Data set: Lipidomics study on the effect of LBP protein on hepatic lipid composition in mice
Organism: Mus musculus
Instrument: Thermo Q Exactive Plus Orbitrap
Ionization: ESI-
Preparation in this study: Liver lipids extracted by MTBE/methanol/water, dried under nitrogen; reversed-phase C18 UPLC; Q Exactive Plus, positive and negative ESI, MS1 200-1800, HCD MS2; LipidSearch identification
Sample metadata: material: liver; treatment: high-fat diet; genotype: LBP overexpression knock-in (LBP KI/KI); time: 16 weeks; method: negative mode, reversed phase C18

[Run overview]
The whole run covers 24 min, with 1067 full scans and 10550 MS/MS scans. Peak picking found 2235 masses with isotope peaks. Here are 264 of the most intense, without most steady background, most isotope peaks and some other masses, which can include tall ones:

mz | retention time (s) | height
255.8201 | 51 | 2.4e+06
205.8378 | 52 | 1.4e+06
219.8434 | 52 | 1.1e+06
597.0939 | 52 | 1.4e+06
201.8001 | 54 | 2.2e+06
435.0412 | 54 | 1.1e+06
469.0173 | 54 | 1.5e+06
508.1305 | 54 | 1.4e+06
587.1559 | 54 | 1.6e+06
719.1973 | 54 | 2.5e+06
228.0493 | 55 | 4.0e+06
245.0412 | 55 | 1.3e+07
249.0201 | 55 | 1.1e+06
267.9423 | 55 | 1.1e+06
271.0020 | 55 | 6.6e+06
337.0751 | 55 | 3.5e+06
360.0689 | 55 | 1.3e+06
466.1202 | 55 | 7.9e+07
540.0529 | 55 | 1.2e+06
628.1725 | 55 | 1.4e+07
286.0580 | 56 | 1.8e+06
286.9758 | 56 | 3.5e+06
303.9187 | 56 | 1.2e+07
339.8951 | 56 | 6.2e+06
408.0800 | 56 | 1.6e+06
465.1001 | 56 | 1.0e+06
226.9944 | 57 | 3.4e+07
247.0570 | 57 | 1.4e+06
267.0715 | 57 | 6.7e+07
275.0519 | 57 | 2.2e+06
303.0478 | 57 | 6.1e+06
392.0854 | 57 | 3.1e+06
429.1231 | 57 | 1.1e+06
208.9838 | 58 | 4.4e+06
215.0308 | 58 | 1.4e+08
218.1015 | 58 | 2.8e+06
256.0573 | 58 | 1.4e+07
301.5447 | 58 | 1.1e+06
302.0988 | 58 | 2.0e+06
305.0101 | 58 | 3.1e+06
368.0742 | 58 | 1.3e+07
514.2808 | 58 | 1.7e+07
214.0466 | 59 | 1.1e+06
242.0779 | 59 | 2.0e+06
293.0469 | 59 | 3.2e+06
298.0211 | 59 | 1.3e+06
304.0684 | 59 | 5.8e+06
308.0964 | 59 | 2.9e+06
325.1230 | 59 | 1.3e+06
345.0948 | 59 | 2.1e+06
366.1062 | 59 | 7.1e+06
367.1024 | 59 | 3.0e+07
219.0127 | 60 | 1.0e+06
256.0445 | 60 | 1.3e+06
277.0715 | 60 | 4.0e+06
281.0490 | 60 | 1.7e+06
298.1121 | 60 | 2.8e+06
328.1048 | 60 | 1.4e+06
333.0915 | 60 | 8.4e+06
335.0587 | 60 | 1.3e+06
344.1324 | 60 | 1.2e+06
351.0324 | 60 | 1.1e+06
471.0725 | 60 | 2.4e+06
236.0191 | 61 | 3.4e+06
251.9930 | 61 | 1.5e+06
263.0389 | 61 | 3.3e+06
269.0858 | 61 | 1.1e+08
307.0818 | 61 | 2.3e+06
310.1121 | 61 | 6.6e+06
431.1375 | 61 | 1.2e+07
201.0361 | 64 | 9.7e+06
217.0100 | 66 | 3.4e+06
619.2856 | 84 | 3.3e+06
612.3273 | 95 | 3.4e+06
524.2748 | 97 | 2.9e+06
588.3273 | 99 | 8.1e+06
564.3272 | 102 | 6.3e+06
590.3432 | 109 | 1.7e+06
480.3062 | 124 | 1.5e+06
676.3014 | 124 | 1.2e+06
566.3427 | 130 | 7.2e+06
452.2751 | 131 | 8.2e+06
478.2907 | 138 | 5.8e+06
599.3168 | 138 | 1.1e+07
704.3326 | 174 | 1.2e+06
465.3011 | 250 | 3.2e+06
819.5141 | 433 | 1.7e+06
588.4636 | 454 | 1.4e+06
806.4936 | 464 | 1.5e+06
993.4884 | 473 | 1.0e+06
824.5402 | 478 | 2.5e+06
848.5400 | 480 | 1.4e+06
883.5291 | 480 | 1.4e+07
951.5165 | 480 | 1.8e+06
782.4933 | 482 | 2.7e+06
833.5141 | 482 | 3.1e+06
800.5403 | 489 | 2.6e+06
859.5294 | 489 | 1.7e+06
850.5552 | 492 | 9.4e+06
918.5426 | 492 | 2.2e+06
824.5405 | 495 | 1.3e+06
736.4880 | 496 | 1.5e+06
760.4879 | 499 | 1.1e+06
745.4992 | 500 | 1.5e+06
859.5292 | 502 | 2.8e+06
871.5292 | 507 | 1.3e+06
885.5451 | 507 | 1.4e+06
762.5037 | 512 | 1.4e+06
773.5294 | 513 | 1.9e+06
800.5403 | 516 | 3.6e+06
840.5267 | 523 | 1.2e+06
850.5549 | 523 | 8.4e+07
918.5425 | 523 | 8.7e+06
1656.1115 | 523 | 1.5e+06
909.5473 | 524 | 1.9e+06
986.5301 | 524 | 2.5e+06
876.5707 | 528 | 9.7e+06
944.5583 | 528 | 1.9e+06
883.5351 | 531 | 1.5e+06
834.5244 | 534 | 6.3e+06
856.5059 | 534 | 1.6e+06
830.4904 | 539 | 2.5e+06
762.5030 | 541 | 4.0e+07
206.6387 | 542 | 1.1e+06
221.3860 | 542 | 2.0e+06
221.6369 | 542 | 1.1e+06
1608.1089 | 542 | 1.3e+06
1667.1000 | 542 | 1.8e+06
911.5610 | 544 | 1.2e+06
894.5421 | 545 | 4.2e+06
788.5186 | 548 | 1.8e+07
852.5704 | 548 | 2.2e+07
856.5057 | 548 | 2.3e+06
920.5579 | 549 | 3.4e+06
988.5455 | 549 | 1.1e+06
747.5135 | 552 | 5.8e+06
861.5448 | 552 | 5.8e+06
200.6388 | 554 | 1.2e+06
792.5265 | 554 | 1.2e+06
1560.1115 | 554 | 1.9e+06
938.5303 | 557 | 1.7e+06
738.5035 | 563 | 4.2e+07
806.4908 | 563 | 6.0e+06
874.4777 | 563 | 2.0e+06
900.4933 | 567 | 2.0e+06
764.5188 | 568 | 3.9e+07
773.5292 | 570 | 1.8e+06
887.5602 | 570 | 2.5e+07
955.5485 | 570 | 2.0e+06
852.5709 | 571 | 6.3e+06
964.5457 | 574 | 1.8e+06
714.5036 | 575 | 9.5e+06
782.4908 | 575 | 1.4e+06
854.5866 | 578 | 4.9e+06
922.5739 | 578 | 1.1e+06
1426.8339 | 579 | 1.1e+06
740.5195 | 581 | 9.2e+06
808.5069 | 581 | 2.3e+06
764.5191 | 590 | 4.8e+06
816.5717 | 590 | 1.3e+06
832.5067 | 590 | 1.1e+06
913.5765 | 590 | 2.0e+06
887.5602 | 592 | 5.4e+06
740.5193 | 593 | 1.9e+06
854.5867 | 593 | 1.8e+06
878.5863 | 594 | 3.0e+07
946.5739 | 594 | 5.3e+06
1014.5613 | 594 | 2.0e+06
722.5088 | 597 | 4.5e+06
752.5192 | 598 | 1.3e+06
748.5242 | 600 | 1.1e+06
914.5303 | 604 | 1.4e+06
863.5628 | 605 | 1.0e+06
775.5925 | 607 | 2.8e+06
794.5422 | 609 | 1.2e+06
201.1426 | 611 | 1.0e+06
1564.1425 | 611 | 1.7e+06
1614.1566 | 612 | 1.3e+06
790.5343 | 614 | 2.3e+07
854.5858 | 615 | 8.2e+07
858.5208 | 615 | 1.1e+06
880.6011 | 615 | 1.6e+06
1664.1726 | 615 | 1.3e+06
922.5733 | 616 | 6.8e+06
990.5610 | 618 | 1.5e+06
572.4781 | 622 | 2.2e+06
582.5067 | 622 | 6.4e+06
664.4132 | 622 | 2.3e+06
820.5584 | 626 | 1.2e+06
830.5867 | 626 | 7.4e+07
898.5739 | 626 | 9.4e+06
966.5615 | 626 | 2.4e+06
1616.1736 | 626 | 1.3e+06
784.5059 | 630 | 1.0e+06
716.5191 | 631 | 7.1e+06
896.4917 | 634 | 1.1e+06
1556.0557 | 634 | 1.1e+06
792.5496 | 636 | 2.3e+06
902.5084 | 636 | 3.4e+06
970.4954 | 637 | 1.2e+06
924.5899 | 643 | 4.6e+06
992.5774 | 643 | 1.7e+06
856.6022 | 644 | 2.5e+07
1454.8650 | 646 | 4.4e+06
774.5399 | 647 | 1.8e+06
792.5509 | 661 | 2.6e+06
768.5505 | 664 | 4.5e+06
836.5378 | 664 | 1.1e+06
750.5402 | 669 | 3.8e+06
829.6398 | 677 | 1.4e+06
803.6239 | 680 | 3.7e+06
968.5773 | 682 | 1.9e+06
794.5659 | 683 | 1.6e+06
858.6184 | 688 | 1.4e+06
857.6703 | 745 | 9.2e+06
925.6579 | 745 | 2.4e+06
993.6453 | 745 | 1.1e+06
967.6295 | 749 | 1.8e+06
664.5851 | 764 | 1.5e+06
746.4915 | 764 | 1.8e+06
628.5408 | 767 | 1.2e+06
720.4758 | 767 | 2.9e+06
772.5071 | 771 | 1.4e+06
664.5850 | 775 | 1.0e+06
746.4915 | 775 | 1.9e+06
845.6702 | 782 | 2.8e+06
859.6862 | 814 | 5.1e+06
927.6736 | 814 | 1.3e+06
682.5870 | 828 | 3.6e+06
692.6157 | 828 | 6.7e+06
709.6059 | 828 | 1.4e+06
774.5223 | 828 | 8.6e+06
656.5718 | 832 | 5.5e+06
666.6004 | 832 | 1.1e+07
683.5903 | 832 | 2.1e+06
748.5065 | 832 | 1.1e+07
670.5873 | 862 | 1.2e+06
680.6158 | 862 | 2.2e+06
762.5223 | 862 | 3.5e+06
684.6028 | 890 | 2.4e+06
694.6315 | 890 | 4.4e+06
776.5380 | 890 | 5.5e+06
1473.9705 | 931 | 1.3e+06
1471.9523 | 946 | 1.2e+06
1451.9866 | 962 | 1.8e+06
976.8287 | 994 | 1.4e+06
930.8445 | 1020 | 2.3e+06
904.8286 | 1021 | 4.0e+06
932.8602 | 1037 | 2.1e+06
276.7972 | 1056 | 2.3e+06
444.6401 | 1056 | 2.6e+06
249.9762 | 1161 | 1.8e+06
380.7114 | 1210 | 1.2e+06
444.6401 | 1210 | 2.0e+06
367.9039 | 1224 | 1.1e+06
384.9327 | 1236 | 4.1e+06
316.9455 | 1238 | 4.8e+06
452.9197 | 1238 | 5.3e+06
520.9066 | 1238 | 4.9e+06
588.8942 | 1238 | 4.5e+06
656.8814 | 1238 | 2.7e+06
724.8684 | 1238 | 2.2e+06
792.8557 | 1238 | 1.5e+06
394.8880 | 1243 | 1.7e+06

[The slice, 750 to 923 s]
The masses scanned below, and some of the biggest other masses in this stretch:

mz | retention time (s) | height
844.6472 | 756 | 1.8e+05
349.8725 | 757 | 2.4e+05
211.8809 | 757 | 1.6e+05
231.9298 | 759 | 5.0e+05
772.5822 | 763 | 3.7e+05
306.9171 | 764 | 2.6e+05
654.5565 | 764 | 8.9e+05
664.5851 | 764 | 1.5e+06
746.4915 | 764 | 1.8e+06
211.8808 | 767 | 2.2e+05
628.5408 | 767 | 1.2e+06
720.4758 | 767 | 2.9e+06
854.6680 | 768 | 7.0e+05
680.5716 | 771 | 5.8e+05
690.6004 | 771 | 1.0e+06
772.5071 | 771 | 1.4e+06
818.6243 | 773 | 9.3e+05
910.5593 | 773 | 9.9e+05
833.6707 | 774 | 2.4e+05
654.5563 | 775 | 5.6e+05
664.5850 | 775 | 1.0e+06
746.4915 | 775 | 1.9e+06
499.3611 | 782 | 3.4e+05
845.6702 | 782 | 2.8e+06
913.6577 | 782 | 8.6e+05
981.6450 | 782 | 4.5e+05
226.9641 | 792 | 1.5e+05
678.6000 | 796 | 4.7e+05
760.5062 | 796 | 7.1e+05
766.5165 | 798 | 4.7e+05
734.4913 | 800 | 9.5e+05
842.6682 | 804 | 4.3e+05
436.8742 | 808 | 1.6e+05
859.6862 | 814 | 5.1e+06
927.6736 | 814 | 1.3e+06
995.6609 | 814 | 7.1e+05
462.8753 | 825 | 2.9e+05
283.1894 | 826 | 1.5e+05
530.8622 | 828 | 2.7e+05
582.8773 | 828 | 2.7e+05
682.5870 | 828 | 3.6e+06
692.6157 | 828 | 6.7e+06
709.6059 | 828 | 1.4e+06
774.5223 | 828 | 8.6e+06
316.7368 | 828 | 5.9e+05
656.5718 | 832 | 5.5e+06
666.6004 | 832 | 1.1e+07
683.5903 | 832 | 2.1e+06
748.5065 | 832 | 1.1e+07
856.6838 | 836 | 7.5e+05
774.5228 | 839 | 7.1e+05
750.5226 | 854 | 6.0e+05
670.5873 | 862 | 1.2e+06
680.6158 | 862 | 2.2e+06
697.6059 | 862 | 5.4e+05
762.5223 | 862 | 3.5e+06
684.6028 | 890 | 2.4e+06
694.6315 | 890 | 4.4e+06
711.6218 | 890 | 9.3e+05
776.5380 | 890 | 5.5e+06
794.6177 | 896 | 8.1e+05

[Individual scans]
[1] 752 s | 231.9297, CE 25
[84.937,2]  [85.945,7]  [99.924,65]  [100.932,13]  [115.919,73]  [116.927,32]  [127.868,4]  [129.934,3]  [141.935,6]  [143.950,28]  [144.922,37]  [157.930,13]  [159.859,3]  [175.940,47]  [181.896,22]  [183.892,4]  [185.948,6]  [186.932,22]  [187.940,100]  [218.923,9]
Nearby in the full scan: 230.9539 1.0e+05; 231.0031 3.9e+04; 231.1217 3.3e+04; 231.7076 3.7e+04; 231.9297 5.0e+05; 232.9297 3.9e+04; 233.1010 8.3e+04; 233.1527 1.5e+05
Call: Reads as inorganic or metal-containing ion. (p = 0.80)

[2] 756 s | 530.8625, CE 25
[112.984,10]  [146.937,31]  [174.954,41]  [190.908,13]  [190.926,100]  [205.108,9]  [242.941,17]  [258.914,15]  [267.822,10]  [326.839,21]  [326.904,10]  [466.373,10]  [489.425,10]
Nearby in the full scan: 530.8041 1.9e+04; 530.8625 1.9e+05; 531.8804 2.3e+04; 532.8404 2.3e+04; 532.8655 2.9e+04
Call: Reads as inorganic or metal-containing ion. (p = 0.80)

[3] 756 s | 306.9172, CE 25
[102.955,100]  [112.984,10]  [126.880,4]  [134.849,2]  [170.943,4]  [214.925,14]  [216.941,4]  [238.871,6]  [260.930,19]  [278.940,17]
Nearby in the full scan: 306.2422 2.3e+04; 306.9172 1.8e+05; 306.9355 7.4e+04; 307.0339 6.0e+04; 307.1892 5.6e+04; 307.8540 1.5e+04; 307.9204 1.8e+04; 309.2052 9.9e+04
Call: Reads as inorganic or metal-containing ion. (p = 0.80) The spectrum may be mixed.

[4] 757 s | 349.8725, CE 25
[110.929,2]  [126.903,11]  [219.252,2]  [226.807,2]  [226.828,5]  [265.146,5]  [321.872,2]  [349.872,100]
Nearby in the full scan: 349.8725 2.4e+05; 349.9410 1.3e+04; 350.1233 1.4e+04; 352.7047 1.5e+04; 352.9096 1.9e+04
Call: Reads as inorganic or metal-containing ion. (p = 0.80)

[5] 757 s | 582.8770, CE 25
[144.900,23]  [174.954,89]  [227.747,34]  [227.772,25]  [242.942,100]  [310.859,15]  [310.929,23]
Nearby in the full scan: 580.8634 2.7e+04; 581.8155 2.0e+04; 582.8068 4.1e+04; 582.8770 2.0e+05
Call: Reads as inorganic or metal-containing ion. (p = 0.80)

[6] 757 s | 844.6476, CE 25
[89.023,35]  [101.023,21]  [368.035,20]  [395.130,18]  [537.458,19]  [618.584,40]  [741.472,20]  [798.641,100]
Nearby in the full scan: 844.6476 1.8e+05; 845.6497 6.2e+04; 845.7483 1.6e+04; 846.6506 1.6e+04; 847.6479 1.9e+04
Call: The ion is C47H90NO11-.

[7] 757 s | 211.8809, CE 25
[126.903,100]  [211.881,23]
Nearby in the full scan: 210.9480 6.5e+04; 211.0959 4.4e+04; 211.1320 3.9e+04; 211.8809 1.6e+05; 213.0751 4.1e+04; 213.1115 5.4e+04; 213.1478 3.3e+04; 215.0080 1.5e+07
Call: Reads as inorganic or metal-containing ion. (p = 0.65)

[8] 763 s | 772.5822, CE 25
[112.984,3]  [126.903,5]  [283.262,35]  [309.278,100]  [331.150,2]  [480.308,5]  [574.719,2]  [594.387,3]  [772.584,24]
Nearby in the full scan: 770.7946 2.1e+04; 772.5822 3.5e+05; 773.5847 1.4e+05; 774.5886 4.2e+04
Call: Likely formula C43H84NO8P ([M-H]-, ion C43H83NO8P-). (p = 0.98).
Peak formulas, by exact mass: m/z 283.262 C18H35O2-; m/z 309.278 C20H37O2-; m/z 772.584 C43H83NO8P- (precursor)

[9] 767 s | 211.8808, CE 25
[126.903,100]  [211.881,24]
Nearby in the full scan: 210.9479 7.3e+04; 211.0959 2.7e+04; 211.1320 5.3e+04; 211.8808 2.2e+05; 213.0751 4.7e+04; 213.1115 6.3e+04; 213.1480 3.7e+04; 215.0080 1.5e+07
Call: Reads as inorganic or metal-containing ion. (p = 0.65)

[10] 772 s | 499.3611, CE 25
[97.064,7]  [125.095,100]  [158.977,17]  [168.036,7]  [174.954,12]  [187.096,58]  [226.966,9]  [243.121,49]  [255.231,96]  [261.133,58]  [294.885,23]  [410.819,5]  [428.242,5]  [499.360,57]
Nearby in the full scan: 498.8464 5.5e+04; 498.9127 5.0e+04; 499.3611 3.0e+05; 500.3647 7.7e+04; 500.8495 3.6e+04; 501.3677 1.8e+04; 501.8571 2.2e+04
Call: Ranked ion formulas (unconfirmed): C22H52N4O6P- 0.45.

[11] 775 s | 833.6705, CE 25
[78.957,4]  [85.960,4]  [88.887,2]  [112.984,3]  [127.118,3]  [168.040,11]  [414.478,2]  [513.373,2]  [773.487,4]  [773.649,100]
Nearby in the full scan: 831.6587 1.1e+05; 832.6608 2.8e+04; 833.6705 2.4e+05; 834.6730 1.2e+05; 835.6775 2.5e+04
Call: Mass differences fit C2H4O2 to 773.649.

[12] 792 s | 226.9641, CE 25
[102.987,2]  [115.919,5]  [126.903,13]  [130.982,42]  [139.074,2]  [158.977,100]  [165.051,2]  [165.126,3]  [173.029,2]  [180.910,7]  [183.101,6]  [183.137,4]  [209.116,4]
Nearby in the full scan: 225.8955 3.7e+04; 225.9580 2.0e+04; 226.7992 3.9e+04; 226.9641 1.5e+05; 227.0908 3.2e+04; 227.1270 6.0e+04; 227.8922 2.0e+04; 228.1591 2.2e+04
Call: Reads as inorganic or metal-containing ion. (p = 0.80) The spectrum may be mixed.

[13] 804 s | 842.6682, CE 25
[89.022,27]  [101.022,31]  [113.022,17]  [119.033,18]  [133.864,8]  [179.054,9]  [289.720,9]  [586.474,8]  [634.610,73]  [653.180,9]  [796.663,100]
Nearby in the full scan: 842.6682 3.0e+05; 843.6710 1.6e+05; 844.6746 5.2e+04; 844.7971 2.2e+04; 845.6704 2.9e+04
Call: The ion is C48H92NO10-. (p = 0.99).
Peak formulas, by exact mass: m/z 179.054 C6H11O6-; m/z 634.610 C41H80NO3-; m/z 796.663 C47H90NO8- (loss of CH2O2)

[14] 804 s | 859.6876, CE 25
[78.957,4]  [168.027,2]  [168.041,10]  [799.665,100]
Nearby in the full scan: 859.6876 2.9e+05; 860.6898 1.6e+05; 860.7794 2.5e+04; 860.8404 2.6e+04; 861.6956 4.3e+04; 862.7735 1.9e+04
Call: Level 3: SM 42:1;O2 | C47H95N2O6P | [M+HCOO]-.
Peak formulas, by exact mass: m/z 799.665 C46H92N2O6P- (loss of C2H4O2)

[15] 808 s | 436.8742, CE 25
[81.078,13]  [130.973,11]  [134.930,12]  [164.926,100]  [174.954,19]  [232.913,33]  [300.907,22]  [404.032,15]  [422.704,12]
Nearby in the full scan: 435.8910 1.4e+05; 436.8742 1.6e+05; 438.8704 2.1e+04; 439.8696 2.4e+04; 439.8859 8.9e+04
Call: Reads as inorganic or metal-containing ion. (p = 0.80)

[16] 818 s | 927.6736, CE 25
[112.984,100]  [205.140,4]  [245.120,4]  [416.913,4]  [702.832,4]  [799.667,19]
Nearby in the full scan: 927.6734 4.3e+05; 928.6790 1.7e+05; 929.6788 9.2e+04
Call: This mass peaks at the same time as that of scan 14, and the two masses fit one molecule, C47H95N2O6P, as [M+HCOO]- there and [M+HCOO+HCOONa]- here. The ion is then C49H97N2NaO10P-.
Peak formulas, by exact mass: m/z 112.984 C2H2NaO4-

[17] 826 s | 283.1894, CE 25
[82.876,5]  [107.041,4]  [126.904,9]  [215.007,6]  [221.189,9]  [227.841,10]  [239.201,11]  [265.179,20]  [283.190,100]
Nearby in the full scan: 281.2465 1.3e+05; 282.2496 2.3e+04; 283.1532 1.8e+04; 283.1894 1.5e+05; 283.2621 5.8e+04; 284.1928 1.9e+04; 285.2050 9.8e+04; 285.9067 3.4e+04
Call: The ion is C16H27O4-. This scan alone may not settle the call.

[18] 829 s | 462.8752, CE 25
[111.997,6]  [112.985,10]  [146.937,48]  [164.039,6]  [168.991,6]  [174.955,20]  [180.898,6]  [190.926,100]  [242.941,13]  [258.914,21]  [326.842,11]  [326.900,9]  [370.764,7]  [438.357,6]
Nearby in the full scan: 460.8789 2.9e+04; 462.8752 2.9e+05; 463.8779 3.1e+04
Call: Reads as inorganic or metal-containing ion. (p = 0.80)

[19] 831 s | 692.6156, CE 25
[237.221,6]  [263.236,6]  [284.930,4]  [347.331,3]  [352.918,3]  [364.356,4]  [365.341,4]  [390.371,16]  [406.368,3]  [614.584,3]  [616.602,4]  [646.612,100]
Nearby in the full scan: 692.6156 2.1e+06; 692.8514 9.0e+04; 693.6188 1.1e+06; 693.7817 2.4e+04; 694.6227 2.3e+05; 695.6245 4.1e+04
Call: The ion is C43H82NO5-.

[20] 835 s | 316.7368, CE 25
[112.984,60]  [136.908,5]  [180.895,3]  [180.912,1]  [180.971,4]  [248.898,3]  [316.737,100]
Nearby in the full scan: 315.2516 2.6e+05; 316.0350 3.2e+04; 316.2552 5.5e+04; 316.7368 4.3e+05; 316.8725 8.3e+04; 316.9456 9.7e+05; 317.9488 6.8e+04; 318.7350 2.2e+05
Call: Reads as inorganic or metal-containing ion. (p = 0.80) The spectrum may be mixed.

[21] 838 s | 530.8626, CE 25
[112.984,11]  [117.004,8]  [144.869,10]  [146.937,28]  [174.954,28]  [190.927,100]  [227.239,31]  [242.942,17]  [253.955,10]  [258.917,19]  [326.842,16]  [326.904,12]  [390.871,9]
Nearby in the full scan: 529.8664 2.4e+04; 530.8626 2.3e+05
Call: Reads as inorganic or metal-containing ion. (p = 0.80)

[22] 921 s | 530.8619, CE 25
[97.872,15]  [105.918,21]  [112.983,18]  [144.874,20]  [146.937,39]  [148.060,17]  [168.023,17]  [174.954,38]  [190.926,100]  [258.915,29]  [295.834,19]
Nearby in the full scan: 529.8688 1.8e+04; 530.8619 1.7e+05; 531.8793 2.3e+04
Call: Reads as inorganic or metal-containing ion. (p = 0.80)

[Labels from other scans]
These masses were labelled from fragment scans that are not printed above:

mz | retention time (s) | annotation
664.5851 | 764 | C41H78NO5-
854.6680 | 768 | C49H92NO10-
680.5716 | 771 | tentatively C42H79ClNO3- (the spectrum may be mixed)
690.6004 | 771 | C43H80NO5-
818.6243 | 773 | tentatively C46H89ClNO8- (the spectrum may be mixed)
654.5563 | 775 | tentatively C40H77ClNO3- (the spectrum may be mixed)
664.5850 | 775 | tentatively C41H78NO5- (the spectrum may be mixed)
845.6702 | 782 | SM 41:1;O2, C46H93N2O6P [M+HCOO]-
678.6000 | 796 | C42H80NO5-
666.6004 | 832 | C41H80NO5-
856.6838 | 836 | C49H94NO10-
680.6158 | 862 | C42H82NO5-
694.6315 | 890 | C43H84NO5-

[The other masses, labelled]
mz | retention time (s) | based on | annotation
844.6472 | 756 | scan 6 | probably C47H90NO11-
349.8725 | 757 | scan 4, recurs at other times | probably an inorganic or metal-containing ion (perhaps background, or a peak's tail)
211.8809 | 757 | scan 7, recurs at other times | probably an inorganic or metal-containing ion (perhaps background, or a peak's tail)
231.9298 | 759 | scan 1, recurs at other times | probably an inorganic or metal-containing ion (perhaps background, or a peak's tail)
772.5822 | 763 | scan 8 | probably C43H84NO8P [M-H]-
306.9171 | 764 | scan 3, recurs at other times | probably an inorganic or metal-containing ion (perhaps background, or a peak's tail)
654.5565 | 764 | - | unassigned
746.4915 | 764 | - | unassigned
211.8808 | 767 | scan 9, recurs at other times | probably an inorganic or metal-containing ion (perhaps background, or a peak's tail)
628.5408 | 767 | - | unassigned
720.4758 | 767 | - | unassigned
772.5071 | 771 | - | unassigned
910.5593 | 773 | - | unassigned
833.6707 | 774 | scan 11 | unassigned
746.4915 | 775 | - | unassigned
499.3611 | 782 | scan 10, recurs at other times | unassigned (perhaps background, or a peak's tail)
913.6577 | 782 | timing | probably [M+HCOO+HCOONa]- of the molecule that gives 845.6702 (SM 41:1;O2)
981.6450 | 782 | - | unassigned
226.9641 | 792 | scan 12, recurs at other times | probably an inorganic or metal-containing ion (perhaps background, or a peak's tail)
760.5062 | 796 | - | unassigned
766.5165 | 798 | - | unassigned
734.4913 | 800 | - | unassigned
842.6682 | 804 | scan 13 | C48H92NO10-
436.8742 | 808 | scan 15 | probably an inorganic or metal-containing ion
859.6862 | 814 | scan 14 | SM 42:1;O2, C47H95N2O6P [M+HCOO]-
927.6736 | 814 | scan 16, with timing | probably [M+HCOO+HCOONa]- of the molecule that gives 859.6862 (SM 42:1;O2)
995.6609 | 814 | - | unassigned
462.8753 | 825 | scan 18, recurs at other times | probably an inorganic or metal-containing ion (perhaps background, or a peak's tail)
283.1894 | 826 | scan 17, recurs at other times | probably C16H27O4- (perhaps background, or a peak's tail)
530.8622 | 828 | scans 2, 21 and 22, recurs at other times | probably an inorganic or metal-containing ion (perhaps background, or a peak's tail)
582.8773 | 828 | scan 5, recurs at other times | probably an inorganic or metal-containing ion (perhaps background, or a peak's tail)
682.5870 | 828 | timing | probably [M+Cl]- of the molecule that gives 692.6157 (C42H81NO3)
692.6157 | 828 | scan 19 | probably C43H82NO5-, which with 682.5870 and 709.6059 fits [M+HCOO]- of C42H81NO3
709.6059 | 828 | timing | probably [M+NO3]- of the molecule that gives 692.6157 (C42H81NO3)
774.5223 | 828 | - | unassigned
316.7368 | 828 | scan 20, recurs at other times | probably an inorganic or metal-containing ion (perhaps background, or a peak's tail)
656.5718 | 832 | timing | probably [M+Cl]- of the molecule that gives 666.6004 (C40H79NO3)
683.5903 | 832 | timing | probably [M+NO3]- of the molecule that gives 666.6004 (C40H79NO3)
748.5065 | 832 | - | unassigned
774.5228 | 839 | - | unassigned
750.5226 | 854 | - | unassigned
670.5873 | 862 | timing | probably [M+Cl]- of the molecule that gives 680.6158 (C41H81NO3)
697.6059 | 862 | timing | probably [M+NO3]- of the molecule that gives 680.6158 (C41H81NO3)
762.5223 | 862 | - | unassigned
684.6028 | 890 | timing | probably [M+Cl]- of the molecule that gives 694.6315 (C42H83NO3)
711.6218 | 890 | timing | probably [M+NO3]- of the molecule that gives 694.6315 (C42H83NO3)
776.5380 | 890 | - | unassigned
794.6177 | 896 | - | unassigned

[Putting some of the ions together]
- At 782 s, 2 masses probably come from one molecule, SM 41:1;O2 (C46H93N2O6P): 845.6702 [M+HCOO]- and 913.6577 [M+HCOO+HCOONa]-.
- At 814 s, 2 masses probably come from one molecule, SM 42:1;O2 (C47H95N2O6P): 859.6862 [M+HCOO]- and 927.6736 [M+HCOO+HCOONa]-.
- At 828 s, 3 masses probably come from one molecule, C42H81NO3: 692.6157 [M+HCOO]-, 682.5870 [M+Cl]- and 709.6059 [M+NO3]-.
- At 832 s, 3 masses probably come from one molecule, C40H79NO3: 666.6004 [M+HCOO]-, 656.5718 [M+Cl]- and 683.5903 [M+NO3]-.
- At 862 s, 3 masses probably come from one molecule, C41H81NO3: 680.6158 [M+HCOO]-, 670.5873 [M+Cl]- and 697.6059 [M+NO3]-.
- At 890 s, 3 masses probably come from one molecule, C42H83NO3: 694.6315 [M+HCOO]-, 684.6028 [M+Cl]- and 711.6218 [M+NO3]-.